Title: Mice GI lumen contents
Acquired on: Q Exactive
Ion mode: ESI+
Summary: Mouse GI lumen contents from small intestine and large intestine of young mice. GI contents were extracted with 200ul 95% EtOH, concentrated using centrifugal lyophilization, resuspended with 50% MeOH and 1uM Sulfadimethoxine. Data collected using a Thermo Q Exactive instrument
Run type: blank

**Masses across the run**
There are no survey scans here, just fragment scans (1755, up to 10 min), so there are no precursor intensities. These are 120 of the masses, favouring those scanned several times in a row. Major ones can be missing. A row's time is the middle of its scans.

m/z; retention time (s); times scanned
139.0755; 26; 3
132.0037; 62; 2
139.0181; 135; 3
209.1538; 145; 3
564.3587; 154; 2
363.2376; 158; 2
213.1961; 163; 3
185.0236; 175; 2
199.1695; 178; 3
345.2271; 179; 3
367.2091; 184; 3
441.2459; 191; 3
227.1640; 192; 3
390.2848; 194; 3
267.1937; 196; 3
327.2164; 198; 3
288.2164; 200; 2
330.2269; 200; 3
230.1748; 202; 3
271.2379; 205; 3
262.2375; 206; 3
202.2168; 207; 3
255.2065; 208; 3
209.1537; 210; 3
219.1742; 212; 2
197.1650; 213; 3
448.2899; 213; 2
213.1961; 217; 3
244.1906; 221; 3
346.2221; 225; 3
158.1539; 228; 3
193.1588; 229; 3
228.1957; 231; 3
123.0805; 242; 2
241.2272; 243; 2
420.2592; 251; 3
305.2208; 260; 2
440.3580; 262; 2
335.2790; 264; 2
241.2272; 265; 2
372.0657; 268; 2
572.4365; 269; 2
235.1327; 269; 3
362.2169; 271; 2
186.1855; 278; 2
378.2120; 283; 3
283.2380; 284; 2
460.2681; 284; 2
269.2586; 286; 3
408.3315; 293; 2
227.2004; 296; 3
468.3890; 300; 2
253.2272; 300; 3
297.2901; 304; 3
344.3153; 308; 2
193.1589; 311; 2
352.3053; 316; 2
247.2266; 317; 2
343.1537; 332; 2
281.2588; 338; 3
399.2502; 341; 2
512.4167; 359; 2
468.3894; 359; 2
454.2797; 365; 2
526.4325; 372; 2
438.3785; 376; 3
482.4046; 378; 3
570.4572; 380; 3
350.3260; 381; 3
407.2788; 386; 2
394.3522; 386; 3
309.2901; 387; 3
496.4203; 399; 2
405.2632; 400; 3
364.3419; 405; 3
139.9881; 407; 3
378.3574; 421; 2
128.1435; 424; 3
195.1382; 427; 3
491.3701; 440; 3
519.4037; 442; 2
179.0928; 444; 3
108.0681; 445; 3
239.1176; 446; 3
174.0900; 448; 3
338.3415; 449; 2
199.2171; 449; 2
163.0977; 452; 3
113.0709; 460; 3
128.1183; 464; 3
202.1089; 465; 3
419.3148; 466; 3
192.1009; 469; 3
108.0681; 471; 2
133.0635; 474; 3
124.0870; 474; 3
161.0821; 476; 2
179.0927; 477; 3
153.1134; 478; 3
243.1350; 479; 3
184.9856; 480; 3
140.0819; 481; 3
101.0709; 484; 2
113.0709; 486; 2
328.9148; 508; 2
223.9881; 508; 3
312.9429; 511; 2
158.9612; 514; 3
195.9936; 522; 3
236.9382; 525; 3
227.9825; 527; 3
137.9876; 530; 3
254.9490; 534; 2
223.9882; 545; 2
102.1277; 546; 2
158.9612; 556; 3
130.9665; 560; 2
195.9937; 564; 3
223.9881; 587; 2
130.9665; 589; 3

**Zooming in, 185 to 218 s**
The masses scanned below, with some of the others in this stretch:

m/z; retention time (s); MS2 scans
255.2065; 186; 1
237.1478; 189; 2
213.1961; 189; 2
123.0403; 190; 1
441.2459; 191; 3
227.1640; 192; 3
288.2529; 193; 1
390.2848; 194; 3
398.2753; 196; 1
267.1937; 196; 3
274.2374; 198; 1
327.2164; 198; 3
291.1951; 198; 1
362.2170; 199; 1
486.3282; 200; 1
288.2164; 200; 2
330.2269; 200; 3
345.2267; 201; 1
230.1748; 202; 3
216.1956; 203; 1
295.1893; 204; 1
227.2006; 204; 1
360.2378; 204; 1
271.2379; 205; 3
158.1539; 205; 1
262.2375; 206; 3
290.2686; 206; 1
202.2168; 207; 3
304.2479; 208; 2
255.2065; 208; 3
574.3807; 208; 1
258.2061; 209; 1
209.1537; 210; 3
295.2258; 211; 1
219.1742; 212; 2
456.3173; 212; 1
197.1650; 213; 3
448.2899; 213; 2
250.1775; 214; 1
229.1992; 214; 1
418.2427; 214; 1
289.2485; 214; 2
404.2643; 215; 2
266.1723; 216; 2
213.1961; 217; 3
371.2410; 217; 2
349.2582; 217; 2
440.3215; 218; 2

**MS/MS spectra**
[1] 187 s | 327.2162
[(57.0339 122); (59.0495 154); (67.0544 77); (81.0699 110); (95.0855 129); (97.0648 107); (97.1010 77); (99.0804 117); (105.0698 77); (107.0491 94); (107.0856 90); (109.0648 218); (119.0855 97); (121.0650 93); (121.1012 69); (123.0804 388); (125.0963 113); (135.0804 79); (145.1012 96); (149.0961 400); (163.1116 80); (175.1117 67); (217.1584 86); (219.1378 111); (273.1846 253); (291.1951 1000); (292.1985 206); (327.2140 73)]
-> Likely formula C18H30O5 ([M+H]+, ion C18H31O5+).
Peak formulas, by exact mass: 327.2140: C18H31O5+ (precursor); 291.1951: C18H27O3+; 273.1846: C18H25O2+; 217.1584: C15H21O+; 175.1117: C12H15O+; 163.1116: C11H15O+; 149.0961: C10H13O+; 145.1012: C11H13+; 135.0804: C9H11O+; 125.0963: C8H13O+; 123.0804: C8H11O+; 121.0650: C8H9O+; 119.0855: C9H11+; 109.0648: C7H9O+; 107.0856: C8H11+; 107.0491: C7H7O+; 105.0698: C8H9+; 99.0804: C6H11O+; 97.1010: C7H13+; 97.0648: C6H9O+; 95.0855: C7H11+; 81.0699: C6H9+; 67.0544: C5H7+; 59.0495: C3H7O+; 57.0339: C3H5O+

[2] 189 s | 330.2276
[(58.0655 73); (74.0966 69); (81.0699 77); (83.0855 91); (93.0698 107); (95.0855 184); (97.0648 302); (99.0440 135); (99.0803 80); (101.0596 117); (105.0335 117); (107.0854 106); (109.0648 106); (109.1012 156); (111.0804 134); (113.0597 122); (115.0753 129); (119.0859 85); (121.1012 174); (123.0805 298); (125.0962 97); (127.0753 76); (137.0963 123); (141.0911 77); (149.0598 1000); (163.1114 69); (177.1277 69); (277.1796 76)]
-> Likely formula C17H28O5 ([M+NH4]+, ion C17H32NO5+).
Peak formulas, by exact mass: 277.1796: C17H25O3+; 177.1277: C12H17O+; 163.1114: C11H15O+; 149.0598: C9H9O2+; 141.0911: C8H13O2+; 137.0963: C9H13O+; 127.0753: C7H11O2+; 125.0962: C8H13O+; 123.0805: C8H11O+; 119.0859: C9H11+; 115.0753: C6H11O2+; 113.0597: C6H9O2+; 111.0804: C7H11O+; 109.1012: C8H13+; 109.0648: C7H9O+; 107.0854: C8H11+; 105.0335: C7H5O+; 101.0596: C5H9O2+; 99.0803: C6H11O+; 99.0440: C5H7O2+; 97.0648: C6H9O+; 95.0855: C7H11+; 93.0698: C7H9+; 83.0855: C6H11+; 81.0699: C6H9+

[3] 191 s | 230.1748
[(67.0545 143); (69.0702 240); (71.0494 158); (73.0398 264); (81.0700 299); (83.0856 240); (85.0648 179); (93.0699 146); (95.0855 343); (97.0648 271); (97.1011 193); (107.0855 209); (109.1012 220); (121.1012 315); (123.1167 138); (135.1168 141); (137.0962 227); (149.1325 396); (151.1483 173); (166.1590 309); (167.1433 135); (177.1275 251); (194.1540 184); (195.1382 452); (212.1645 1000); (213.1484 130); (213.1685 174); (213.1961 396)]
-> The ion is C12H24NO3+.
Peak formulas, by exact mass: 213.1484: C12H21O3+; 212.1645: C12H22NO2+; 195.1382: C12H19O2+; 194.1540: C12H20NO+; 177.1275: C12H17O+; 167.1433: C11H19O+; 166.1590: C11H20N+; 151.1483: C11H19+; 149.1325: C11H17+; 137.0962: C9H13O+; 135.1168: C10H15+; 109.1012: C8H13+; 107.0855: C8H11+; 97.1011: C7H13+; 97.0648: C6H9O+; 95.0855: C7H11+; 93.0699: C7H9+; 85.0648: C5H9O+; 83.0856: C6H11+; 81.0700: C6H9+; 71.0494: C4H7O+; 69.0702: C5H9+; 67.0545: C5H7+

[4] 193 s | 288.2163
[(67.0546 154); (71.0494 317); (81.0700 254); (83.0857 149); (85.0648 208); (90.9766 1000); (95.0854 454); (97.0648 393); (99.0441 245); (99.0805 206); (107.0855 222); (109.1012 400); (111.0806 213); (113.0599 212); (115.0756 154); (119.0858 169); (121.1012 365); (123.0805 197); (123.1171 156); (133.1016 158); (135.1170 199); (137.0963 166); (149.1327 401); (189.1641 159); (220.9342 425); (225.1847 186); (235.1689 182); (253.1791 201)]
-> Likely formula C15H26O4 ([M+NH4]+, ion C15H30NO4+).
Peak formulas, by exact mass: 253.1791: C15H25O3+; 235.1689: C15H23O2+; 225.1847: C14H25O2+; 189.1641: C14H21+; 149.1327: C11H17+; 137.0963: C9H13O+; 135.1170: C10H15+; 133.1016: C10H13+; 123.0805: C8H11O+; 119.0858: C9H11+; 115.0756: C6H11O2+; 113.0599: C6H9O2+; 111.0806: C7H11O+; 109.1012: C8H13+; 107.0855: C8H11+; 99.0805: C6H11O+; 99.0441: C5H7O2+; 97.0648: C6H9O+; 95.0854: C7H11+; 85.0648: C5H9O+; 83.0857: C6H11+; 81.0700: C6H9+; 71.0494: C4H7O+; 67.0546: C5H7+

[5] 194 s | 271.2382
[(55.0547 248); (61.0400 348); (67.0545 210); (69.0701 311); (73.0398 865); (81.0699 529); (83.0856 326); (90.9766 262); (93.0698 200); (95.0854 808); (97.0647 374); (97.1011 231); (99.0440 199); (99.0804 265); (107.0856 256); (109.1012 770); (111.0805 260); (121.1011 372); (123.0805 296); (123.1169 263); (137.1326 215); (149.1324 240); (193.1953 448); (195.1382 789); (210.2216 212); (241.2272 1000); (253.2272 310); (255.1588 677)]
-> Mass differences fit H2O to 253.2272, CH2O to 241.2272. Candidate ion formulas, none certain: C15H31N2O2+, score 0.85. The first would be C15H30N2O2 as [M+H]+. Assuming C15H31N2O2+: fragments: 253.2272 C15H29N2O+, 241.2272 C14H29N2O+, 210.2216 C14H28N+, 193.1953 C14H25+, 149.1324 C11H17+, 137.1326 C10H17+, 123.0805 C8H11O+, 111.0805 C7H11O+, 109.1012 C8H13+, 107.0856 C8H11+, 99.0804 C6H11O+, 99.0440 C5H7O2+, 97.1011 C7H13+, 97.0647 C6H9O+, 95.0854 C7H11+, 93.0698 C7H9+, 83.0856 C6H11+, 81.0699 C6H9+, 73.0398 C2H5N2O+, 69.0701 C5H9+, 67.0545 C5H7+, 55.0547 C4H7+.

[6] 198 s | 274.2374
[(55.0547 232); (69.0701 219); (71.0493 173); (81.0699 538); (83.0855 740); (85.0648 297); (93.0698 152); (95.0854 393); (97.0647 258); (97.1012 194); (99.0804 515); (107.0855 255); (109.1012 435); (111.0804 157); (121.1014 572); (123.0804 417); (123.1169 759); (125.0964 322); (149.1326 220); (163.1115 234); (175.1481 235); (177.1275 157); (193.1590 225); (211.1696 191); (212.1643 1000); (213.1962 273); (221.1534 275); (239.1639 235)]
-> Tentative composition C15H32NO3+.
Peak formulas, by exact mass: 212.1643: C12H22NO2+; 211.1696: C13H23O2+; 193.1590: C13H21O+; 175.1481: C13H19+; 149.1326: C11H17+; 125.0964: C8H13O+; 123.0804: C8H11O+; 111.0804: C7H11O+; 109.1012: C8H13+; 107.0855: C8H11+; 99.0804: C6H11O+; 97.1012: C7H13+; 97.0647: C6H9O+; 95.0854: C7H11+; 93.0698: C7H9+; 85.0648: C5H9O+; 83.0855: C6H11+; 81.0699: C6H9+; 71.0493: C4H7O+; 69.0701: C5H9+; 55.0547: C4H7+

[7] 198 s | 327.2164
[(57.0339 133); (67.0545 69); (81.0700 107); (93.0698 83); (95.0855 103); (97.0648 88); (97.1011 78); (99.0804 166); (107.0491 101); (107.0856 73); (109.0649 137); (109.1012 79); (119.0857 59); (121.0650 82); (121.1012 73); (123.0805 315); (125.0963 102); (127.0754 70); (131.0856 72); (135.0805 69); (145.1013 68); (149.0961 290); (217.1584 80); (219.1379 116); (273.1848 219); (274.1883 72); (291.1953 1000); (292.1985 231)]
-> Likely formula C18H30O5 ([M+H]+, ion C18H31O5+).
Peak formulas, by exact mass: 291.1953: C18H27O3+; 273.1848: C18H25O2+; 217.1584: C15H21O+; 149.0961: C10H13O+; 145.1013: C11H13+; 135.0805: C9H11O+; 131.0856: C10H11+; 127.0754: C7H11O2+; 125.0963: C8H13O+; 123.0805: C8H11O+; 121.0650: C8H9O+; 119.0857: C9H11+; 109.1012: C8H13+; 109.0649: C7H9O+; 107.0856: C8H11+; 107.0491: C7H7O+; 99.0804: C6H11O+; 97.1011: C7H13+; 97.0648: C6H9O+; 95.0855: C7H11+; 93.0698: C7H9+; 81.0700: C6H9+; 67.0545: C5H7+; 57.0339: C3H5O+

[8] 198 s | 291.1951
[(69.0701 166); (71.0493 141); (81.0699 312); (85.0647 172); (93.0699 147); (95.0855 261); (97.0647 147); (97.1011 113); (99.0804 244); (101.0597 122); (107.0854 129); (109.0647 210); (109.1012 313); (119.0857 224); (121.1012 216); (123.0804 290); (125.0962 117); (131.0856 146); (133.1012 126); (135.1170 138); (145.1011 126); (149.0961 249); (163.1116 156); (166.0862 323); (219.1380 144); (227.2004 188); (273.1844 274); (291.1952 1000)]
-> Appears at about the same time as scan 1, and together they fit one molecule, C18H30O5, as [M+H]+ there and [M+H-2H2O]+ here. So this ion is probably C18H27O3+.
Peak formulas, by exact mass: 291.1952: C18H27O3+ (precursor); 273.1844: C18H25O2+; 219.1380: C14H19O2+; 163.1116: C11H15O+; 149.0961: C10H13O+; 145.1011: C11H13+; 135.1170: C10H15+; 133.1012: C10H13+; 131.0856: C10H11+; 125.0962: C8H13O+; 123.0804: C8H11O+; 119.0857: C9H11+; 109.1012: C8H13+; 109.0647: C7H9O+; 107.0854: C8H11+; 101.0597: C5H9O2+; 99.0804: C6H11O+; 97.1011: C7H13+; 97.0647: C6H9O+; 95.0855: C7H11+; 93.0699: C7H9+; 85.0647: C5H9O+; 81.0699: C6H9+; 71.0493: C4H7O+; 69.0701: C5H9+

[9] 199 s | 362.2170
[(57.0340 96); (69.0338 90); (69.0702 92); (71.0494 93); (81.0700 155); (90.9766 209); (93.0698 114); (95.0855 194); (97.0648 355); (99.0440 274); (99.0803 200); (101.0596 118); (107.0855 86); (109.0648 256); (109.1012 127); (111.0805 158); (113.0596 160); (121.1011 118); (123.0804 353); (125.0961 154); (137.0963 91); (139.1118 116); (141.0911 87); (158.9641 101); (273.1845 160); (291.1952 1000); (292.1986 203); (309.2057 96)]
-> Tentative composition C17H32NO7+. This spectrum alone may not be enough to confirm it.
Peak formulas, by exact mass: 141.0911: C8H13O2+; 139.1118: C9H15O+; 137.0963: C9H13O+; 125.0961: C8H13O+; 123.0804: C8H11O+; 113.0596: C6H9O2+; 111.0805: C7H11O+; 109.1012: C8H13+; 109.0648: C7H9O+; 107.0855: C8H11+; 101.0596: C5H9O2+; 99.0803: C6H11O+; 99.0440: C5H7O2+; 97.0648: C6H9O+; 95.0855: C7H11+; 93.0698: C7H9+; 81.0700: C6H9+; 71.0494: C4H7O+; 69.0702: C5H9+; 69.0338: C4H5O+; 57.0340: C3H5O+

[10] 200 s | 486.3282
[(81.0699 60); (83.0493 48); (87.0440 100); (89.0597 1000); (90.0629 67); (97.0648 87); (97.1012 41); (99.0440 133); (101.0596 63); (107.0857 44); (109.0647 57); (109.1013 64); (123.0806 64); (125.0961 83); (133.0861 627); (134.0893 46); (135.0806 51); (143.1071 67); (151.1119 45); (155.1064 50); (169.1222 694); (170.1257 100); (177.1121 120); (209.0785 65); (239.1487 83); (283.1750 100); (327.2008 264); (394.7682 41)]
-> Likely formula C22H44O10 ([M+NH4]+, ion C22H48NO10+). Class: Fatty Acyls.
Peak formulas, by exact mass: 327.2008: C14H31O8+; 283.1750: C12H27O7+; 239.1487: C10H23O6+; 177.1121: C8H17O4+; 169.1222: C10H17O2+; 155.1064: C9H15O2+; 151.1119: C10H15O+; 143.1071: C8H15O2+; 135.0806: C9H11O+; 133.0861: C6H13O3+; 125.0961: C8H13O+; 123.0806: C8H11O+; 109.1013: C8H13+; 109.0647: C7H9O+; 107.0857: C8H11+; 101.0596: C5H9O2+; 99.0440: C5H7O2+; 97.1012: C7H13+; 97.0648: C6H9O+; 89.0597: C4H9O2+; 87.0440: C4H7O2+; 83.0493: C5H7O+; 81.0699: C6H9+

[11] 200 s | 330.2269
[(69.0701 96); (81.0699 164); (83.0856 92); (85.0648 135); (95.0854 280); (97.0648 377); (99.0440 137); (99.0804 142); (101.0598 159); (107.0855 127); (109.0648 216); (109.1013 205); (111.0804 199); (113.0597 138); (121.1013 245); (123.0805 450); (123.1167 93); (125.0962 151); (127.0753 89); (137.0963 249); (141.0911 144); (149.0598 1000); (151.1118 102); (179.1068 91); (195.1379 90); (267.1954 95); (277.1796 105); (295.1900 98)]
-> The ion is C17H32NO5+.
Peak formulas, by exact mass: 295.1900: C17H27O4+; 277.1796: C17H25O3+; 267.1954: C16H27O3+; 195.1379: C12H19O2+; 179.1068: C11H15O2+; 151.1118: C10H15O+; 149.0598: C9H9O2+; 141.0911: C8H13O2+; 137.0963: C9H13O+; 127.0753: C7H11O2+; 125.0962: C8H13O+; 123.0805: C8H11O+; 113.0597: C6H9O2+; 111.0804: C7H11O+; 109.1013: C8H13+; 109.0648: C7H9O+; 107.0855: C8H11+; 101.0598: C5H9O2+; 99.0804: C6H11O+; 99.0440: C5H7O2+; 97.0648: C6H9O+; 95.0854: C7H11+; 85.0648: C5H9O+; 83.0856: C6H11+; 81.0699: C6H9+; 69.0701: C5H9+

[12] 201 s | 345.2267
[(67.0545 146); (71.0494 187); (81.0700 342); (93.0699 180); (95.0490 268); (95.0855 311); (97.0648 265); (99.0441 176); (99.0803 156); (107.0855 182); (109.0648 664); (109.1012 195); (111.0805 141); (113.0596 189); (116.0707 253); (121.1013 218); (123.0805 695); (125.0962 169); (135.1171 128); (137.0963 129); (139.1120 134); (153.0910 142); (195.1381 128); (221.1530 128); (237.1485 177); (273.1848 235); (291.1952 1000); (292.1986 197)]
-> Tentatively delta14-9-PhytoF, CCC(O)C=CC(O)C1CC(O)C(CCCCCCCC(=O)O)O1 or a related isomer (C18H32O6, [M+H]+).
Structure candidates for C18H32O6 [M+H]+, most likely first: delta14-9-PhytoF, CCC(O)C=CC(O)C1CC(O)C(CCCCCCCC(=O)O)O1 (10%); delta14-10-PhytoF, CCC(O)C=CC1OC(C(O)CCCCCCCC(=O)O)CC1O (5%); FA 18:2+4O, CCC(O)C1CC(O)C(C=CC(O)CCCCCCCC(=O)O)O1 (4%); delta10-13-PhytoF, CCC1OC(C(O)C=CC(O)CCCCCCCC(=O)O)CC1O (3%); other (78%)
Peak formulas, by exact mass: 291.1952: C18H27O3+; 273.1848: C18H25O2+; 195.1381: C12H19O2+; 153.0910: C9H13O2+; 139.1120: C9H15O+; 137.0963: C9H13O+; 135.1171: C10H15+; 125.0962: C8H13O+; 123.0805: C8H11O+; 113.0596: C6H9O2+; 111.0805: C7H11O+; 109.1012: C8H13+; 109.0648: C7H9O+; 107.0855: C8H11+; 99.0803: C6H11O+; 99.0441: C5H7O2+; 97.0648: C6H9O+; 95.0855: C7H11+; 95.0490: C6H7O+; 93.0699: C7H9+; 81.0700: C6H9+; 71.0494: C4H7O+; 67.0545: C5H7+

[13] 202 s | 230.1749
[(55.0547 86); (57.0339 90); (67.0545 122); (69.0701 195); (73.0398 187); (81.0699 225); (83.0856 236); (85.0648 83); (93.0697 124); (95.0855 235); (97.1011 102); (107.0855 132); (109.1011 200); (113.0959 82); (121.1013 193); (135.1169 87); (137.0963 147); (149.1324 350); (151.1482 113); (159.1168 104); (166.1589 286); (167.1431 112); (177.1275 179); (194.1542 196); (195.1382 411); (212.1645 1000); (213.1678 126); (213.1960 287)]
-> The ion is C12H24NO3+.
Peak formulas, by exact mass: 212.1645: C12H22NO2+; 195.1382: C12H19O2+; 194.1542: C12H20NO+; 177.1275: C12H17O+; 167.1431: C11H19O+; 166.1589: C11H20N+; 159.1168: C12H15+; 151.1482: C11H19+; 149.1324: C11H17+; 137.0963: C9H13O+; 135.1169: C10H15+; 113.0959: C7H13O+; 109.1011: C8H13+; 107.0855: C8H11+; 97.1011: C7H13+; 95.0855: C7H11+; 93.0697: C7H9+; 85.0648: C5H9O+; 83.0856: C6H11+; 81.0699: C6H9+; 69.0701: C5H9+; 67.0545: C5H7+; 57.0339: C3H5O+; 55.0547: C4H7+

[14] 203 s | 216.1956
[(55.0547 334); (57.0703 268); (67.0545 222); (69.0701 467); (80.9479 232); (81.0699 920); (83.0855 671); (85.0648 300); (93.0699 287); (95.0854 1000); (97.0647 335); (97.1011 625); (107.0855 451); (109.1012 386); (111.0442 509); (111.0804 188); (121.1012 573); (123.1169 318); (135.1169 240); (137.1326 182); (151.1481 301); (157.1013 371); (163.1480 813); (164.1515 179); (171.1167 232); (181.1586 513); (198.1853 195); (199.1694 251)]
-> Likely formula C12H22O2 ([M+NH4]+, ion C12H26NO2+).
Peak formulas, by exact mass: 199.1694: C12H23O2+; 198.1853: C12H24NO+; 181.1586: C12H21O+; 163.1480: C12H19+; 151.1481: C11H19+; 137.1326: C10H17+; 135.1169: C10H15+; 111.0804: C7H11O+; 109.1012: C8H13+; 107.0855: C8H11+; 97.1011: C7H13+; 97.0647: C6H9O+; 95.0854: C7H11+; 93.0699: C7H9+; 85.0648: C5H9O+; 83.0855: C6H11+; 81.0699: C6H9+; 69.0701: C5H9+; 67.0545: C5H7+; 57.0703: C4H9+; 55.0547: C4H7+

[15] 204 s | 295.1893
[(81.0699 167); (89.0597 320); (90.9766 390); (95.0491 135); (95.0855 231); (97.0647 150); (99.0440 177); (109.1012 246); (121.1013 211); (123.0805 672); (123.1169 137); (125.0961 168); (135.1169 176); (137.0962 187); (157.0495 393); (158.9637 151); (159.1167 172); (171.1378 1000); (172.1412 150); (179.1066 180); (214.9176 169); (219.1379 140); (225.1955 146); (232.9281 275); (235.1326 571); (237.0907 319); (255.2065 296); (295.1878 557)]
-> Fragments with one fitting formula: 171.1378 C10H19O2+, 159.1167 C12H15+, 157.0495 C7H9O4+, 137.0962 C9H13O+, 135.1169 C10H15+, 125.0961 C8H13O+, 123.0805 C8H11O+, 109.1012 C8H13+, 99.0440 C5H7O2+, 97.0647 C6H9O+, 95.0855 C7H11+, 95.0491 C6H7O+, 89.0597 C4H9O2+, 81.0699 C6H9+. Candidate ion formulas, none certain: C17H27O4+, score 0.13.

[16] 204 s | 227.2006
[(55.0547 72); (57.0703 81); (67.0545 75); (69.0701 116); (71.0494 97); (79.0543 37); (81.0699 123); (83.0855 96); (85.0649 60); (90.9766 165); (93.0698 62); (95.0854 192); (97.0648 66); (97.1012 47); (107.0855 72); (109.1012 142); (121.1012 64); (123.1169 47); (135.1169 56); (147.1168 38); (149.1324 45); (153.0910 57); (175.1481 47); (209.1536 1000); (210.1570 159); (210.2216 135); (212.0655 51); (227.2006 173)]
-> Likely formula C14H26O2 ([M+H]+, ion C14H27O2+). Some main peaks are unassigned, so the spectrum may be mixed.

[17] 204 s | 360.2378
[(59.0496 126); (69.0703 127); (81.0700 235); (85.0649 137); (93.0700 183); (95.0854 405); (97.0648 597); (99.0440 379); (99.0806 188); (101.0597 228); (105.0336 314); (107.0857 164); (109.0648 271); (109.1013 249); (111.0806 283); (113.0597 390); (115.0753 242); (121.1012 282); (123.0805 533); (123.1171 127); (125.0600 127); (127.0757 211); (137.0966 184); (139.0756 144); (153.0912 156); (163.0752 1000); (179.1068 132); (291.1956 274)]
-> The ion is C18H34NO6+.
Peak formulas, by exact mass: 179.1068: C11H15O2+; 163.0752: C10H11O2+; 153.0912: C9H13O2+; 139.0756: C8H11O2+; 137.0966: C9H13O+; 127.0757: C7H11O2+; 125.0600: C7H9O2+; 123.0805: C8H11O+; 115.0753: C6H11O2+; 113.0597: C6H9O2+; 111.0806: C7H11O+; 109.1013: C8H13+; 109.0648: C7H9O+; 107.0857: C8H11+; 105.0336: C7H5O+; 101.0597: C5H9O2+; 99.0806: C6H11O+; 99.0440: C5H7O2+; 97.0648: C6H9O+; 95.0854: C7H11+; 93.0700: C7H9+; 85.0649: C5H9O+; 81.0700: C6H9+; 69.0703: C5H9+; 59.0496: C3H7O+

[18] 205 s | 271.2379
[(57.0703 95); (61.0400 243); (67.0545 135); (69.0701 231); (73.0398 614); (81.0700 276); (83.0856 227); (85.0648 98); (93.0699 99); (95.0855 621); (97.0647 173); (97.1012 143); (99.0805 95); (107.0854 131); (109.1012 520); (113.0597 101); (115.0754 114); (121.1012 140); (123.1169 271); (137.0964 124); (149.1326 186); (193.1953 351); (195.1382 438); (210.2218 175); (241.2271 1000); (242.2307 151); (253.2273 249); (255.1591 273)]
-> Formula C15H30N2O2 ([M+H]+), rings plus double bonds: 2. No structure assigned.
Peak formulas, by exact mass: 253.2273: C15H29N2O+; 241.2271: C14H29N2O+; 210.2218: C14H28N+; 193.1953: C14H25+; 149.1326: C11H17+; 137.0964: C9H13O+; 115.0754: C6H11O2+; 113.0597: C6H9O2+; 109.1012: C8H13+; 107.0854: C8H11+; 99.0805: C6H11O+; 97.1012: C7H13+; 97.0647: C6H9O+; 95.0855: C7H11+; 93.0699: C7H9+; 85.0648: C5H9O+; 83.0856: C6H11+; 81.0700: C6H9+; 73.0398: C2H5N2O+; 69.0701: C5H9+; 67.0545: C5H7+; 57.0703: C4H9+

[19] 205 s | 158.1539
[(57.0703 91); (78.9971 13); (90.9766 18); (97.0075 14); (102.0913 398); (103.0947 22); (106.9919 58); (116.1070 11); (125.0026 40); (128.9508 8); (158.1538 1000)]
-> Tentative composition C9H20NO+. This spectrum alone may not be enough to confirm it.
Peak formulas, by exact mass: 158.1538: C9H20NO+ (precursor); 102.0913: C5H12NO+; 57.0703: C4H9+

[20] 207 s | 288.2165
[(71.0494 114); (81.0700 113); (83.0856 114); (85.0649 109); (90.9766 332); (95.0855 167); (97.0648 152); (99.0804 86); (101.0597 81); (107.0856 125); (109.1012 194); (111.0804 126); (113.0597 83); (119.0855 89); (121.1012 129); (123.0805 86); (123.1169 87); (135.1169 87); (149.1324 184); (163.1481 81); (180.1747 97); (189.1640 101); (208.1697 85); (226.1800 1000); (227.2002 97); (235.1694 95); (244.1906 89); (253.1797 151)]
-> The ion is C15H30NO4+.
Peak formulas, by exact mass: 253.1797: C15H25O3+; 244.1906: C13H26NO3+; 235.1694: C15H23O2+; 227.2002: C14H27O2+; 226.1800: C13H24NO2+; 208.1697: C13H22NO+; 189.1640: C14H21+; 180.1747: C12H22N+; 163.1481: C12H19+; 149.1324: C11H17+; 135.1169: C10H15+; 123.0805: C8H11O+; 119.0855: C9H11+; 113.0597: C6H9O2+; 111.0804: C7H11O+; 109.1012: C8H13+; 107.0856: C8H11+; 101.0597: C5H9O2+; 99.0804: C6H11O+; 97.0648: C6H9O+; 95.0855: C7H11+; 85.0649: C5H9O+; 83.0856: C6H11+; 81.0700: C6H9+; 71.0494: C4H7O+

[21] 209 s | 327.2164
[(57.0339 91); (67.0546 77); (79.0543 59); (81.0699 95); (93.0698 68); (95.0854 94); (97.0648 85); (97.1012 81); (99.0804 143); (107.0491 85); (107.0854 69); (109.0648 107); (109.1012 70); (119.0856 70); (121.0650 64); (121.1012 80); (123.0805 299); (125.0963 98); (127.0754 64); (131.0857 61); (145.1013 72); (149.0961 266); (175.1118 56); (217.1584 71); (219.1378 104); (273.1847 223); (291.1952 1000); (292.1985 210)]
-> Appears at about the same time as scan 12, and the two masses fit one molecule, C18H32O6, as [M+H]+ there and [M+H-H2O]+ here. The ion is then C18H31O5+.
Peak formulas, by exact mass: 291.1952: C18H27O3+; 273.1847: C18H25O2+; 217.1584: C15H21O+; 175.1118: C12H15O+; 149.0961: C10H13O+; 145.1013: C11H13+; 131.0857: C10H11+; 127.0754: C7H11O2+; 125.0963: C8H13O+; 123.0805: C8H11O+; 121.0650: C8H9O+; 119.0856: C9H11+; 109.1012: C8H13+; 109.0648: C7H9O+; 107.0854: C8H11+; 107.0491: C7H7O+; 99.0804: C6H11O+; 97.1012: C7H13+; 97.0648: C6H9O+; 95.0854: C7H11+; 93.0698: C7H9+; 81.0699: C6H9+; 79.0543: C6H7+; 67.0546: C5H7+; 57.0339: C3H5O+

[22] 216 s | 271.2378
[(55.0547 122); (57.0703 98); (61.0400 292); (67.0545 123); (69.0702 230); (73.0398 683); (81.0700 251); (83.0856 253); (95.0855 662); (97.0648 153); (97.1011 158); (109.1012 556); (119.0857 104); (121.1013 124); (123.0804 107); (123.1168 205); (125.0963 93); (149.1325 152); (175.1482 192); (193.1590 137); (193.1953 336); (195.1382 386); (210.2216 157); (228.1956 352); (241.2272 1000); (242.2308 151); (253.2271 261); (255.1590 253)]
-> Level 4: C15H30N2O2 | [M+H]+.
Peak formulas, by exact mass: 253.2271: C15H29N2O+; 241.2272: C14H29N2O+; 228.1956: C13H26NO2+; 210.2216: C14H28N+; 193.1953: C14H25+; 193.1590: C13H21O+; 175.1482: C13H19+; 149.1325: C11H17+; 125.0963: C8H13O+; 123.0804: C8H11O+; 119.0857: C9H11+; 109.1012: C8H13+; 97.1011: C7H13+; 97.0648: C6H9O+; 95.0855: C7H11+; 83.0856: C6H11+; 81.0700: C6H9+; 73.0398: C2H5N2O+; 69.0702: C5H9+; 67.0545: C5H7+; 57.0703: C4H9+; 55.0547: C4H7+

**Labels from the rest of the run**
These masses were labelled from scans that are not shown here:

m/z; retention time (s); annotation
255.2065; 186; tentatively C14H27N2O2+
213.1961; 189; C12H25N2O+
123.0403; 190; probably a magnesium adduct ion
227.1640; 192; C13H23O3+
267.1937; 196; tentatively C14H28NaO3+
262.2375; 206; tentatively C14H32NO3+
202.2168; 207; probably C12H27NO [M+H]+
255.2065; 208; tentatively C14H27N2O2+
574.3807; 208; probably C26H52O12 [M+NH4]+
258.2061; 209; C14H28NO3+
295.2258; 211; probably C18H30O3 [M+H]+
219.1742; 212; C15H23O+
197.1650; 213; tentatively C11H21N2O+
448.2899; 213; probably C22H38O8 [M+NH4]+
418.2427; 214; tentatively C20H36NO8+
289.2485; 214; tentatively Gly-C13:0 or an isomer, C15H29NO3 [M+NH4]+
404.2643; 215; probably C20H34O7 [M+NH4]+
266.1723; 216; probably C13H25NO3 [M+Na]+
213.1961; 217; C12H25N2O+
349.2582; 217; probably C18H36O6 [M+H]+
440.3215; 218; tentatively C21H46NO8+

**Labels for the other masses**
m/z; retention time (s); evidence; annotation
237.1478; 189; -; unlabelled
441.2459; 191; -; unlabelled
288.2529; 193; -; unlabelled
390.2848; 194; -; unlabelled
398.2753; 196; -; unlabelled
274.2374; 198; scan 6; tentatively C15H32NO3+
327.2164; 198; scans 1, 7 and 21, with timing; probably [M+H-H2O]+ of the molecule that gives 345.2267 (tentatively delta14-9-PhytoF or an isomer)
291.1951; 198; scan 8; C18H27O3+
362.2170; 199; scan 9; tentatively C17H32NO7+
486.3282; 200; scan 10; probably C22H44O10 [M+NH4]+
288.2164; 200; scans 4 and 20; probably C15H26O4 [M+NH4]+
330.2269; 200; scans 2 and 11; probably C17H28O5 [M+NH4]+
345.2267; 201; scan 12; tentatively delta14-9-PhytoF or an isomer, C18H32O6 [M+H]+
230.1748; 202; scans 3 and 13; C12H24NO3+
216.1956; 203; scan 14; probably C12H22O2 [M+NH4]+
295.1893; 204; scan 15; unlabelled
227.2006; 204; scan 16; probably C14H26O2 [M+H]+ (the spectrum may be mixed)
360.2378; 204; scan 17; C18H34NO6+
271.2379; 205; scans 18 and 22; probably C15H30N2O2 [M+H]+
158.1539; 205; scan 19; tentatively C9H20NO+
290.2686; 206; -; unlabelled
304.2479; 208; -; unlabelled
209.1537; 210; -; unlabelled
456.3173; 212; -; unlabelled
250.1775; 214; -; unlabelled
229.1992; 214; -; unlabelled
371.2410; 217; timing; probably [M+Na]+ of the molecule that gives 349.2582 (C18H36O6)

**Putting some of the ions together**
- At 201 s, 2 masses probably come from one molecule, tentatively delta14-9-PhytoF or an isomer (C18H32O6): 345.2267 [M+H]+ and 327.2164 [M+H-H2O]+.
- At 217 s, 2 masses probably come from one molecule, C18H36O6: 349.2582 [M+H]+ and 371.2410 [M+Na]+.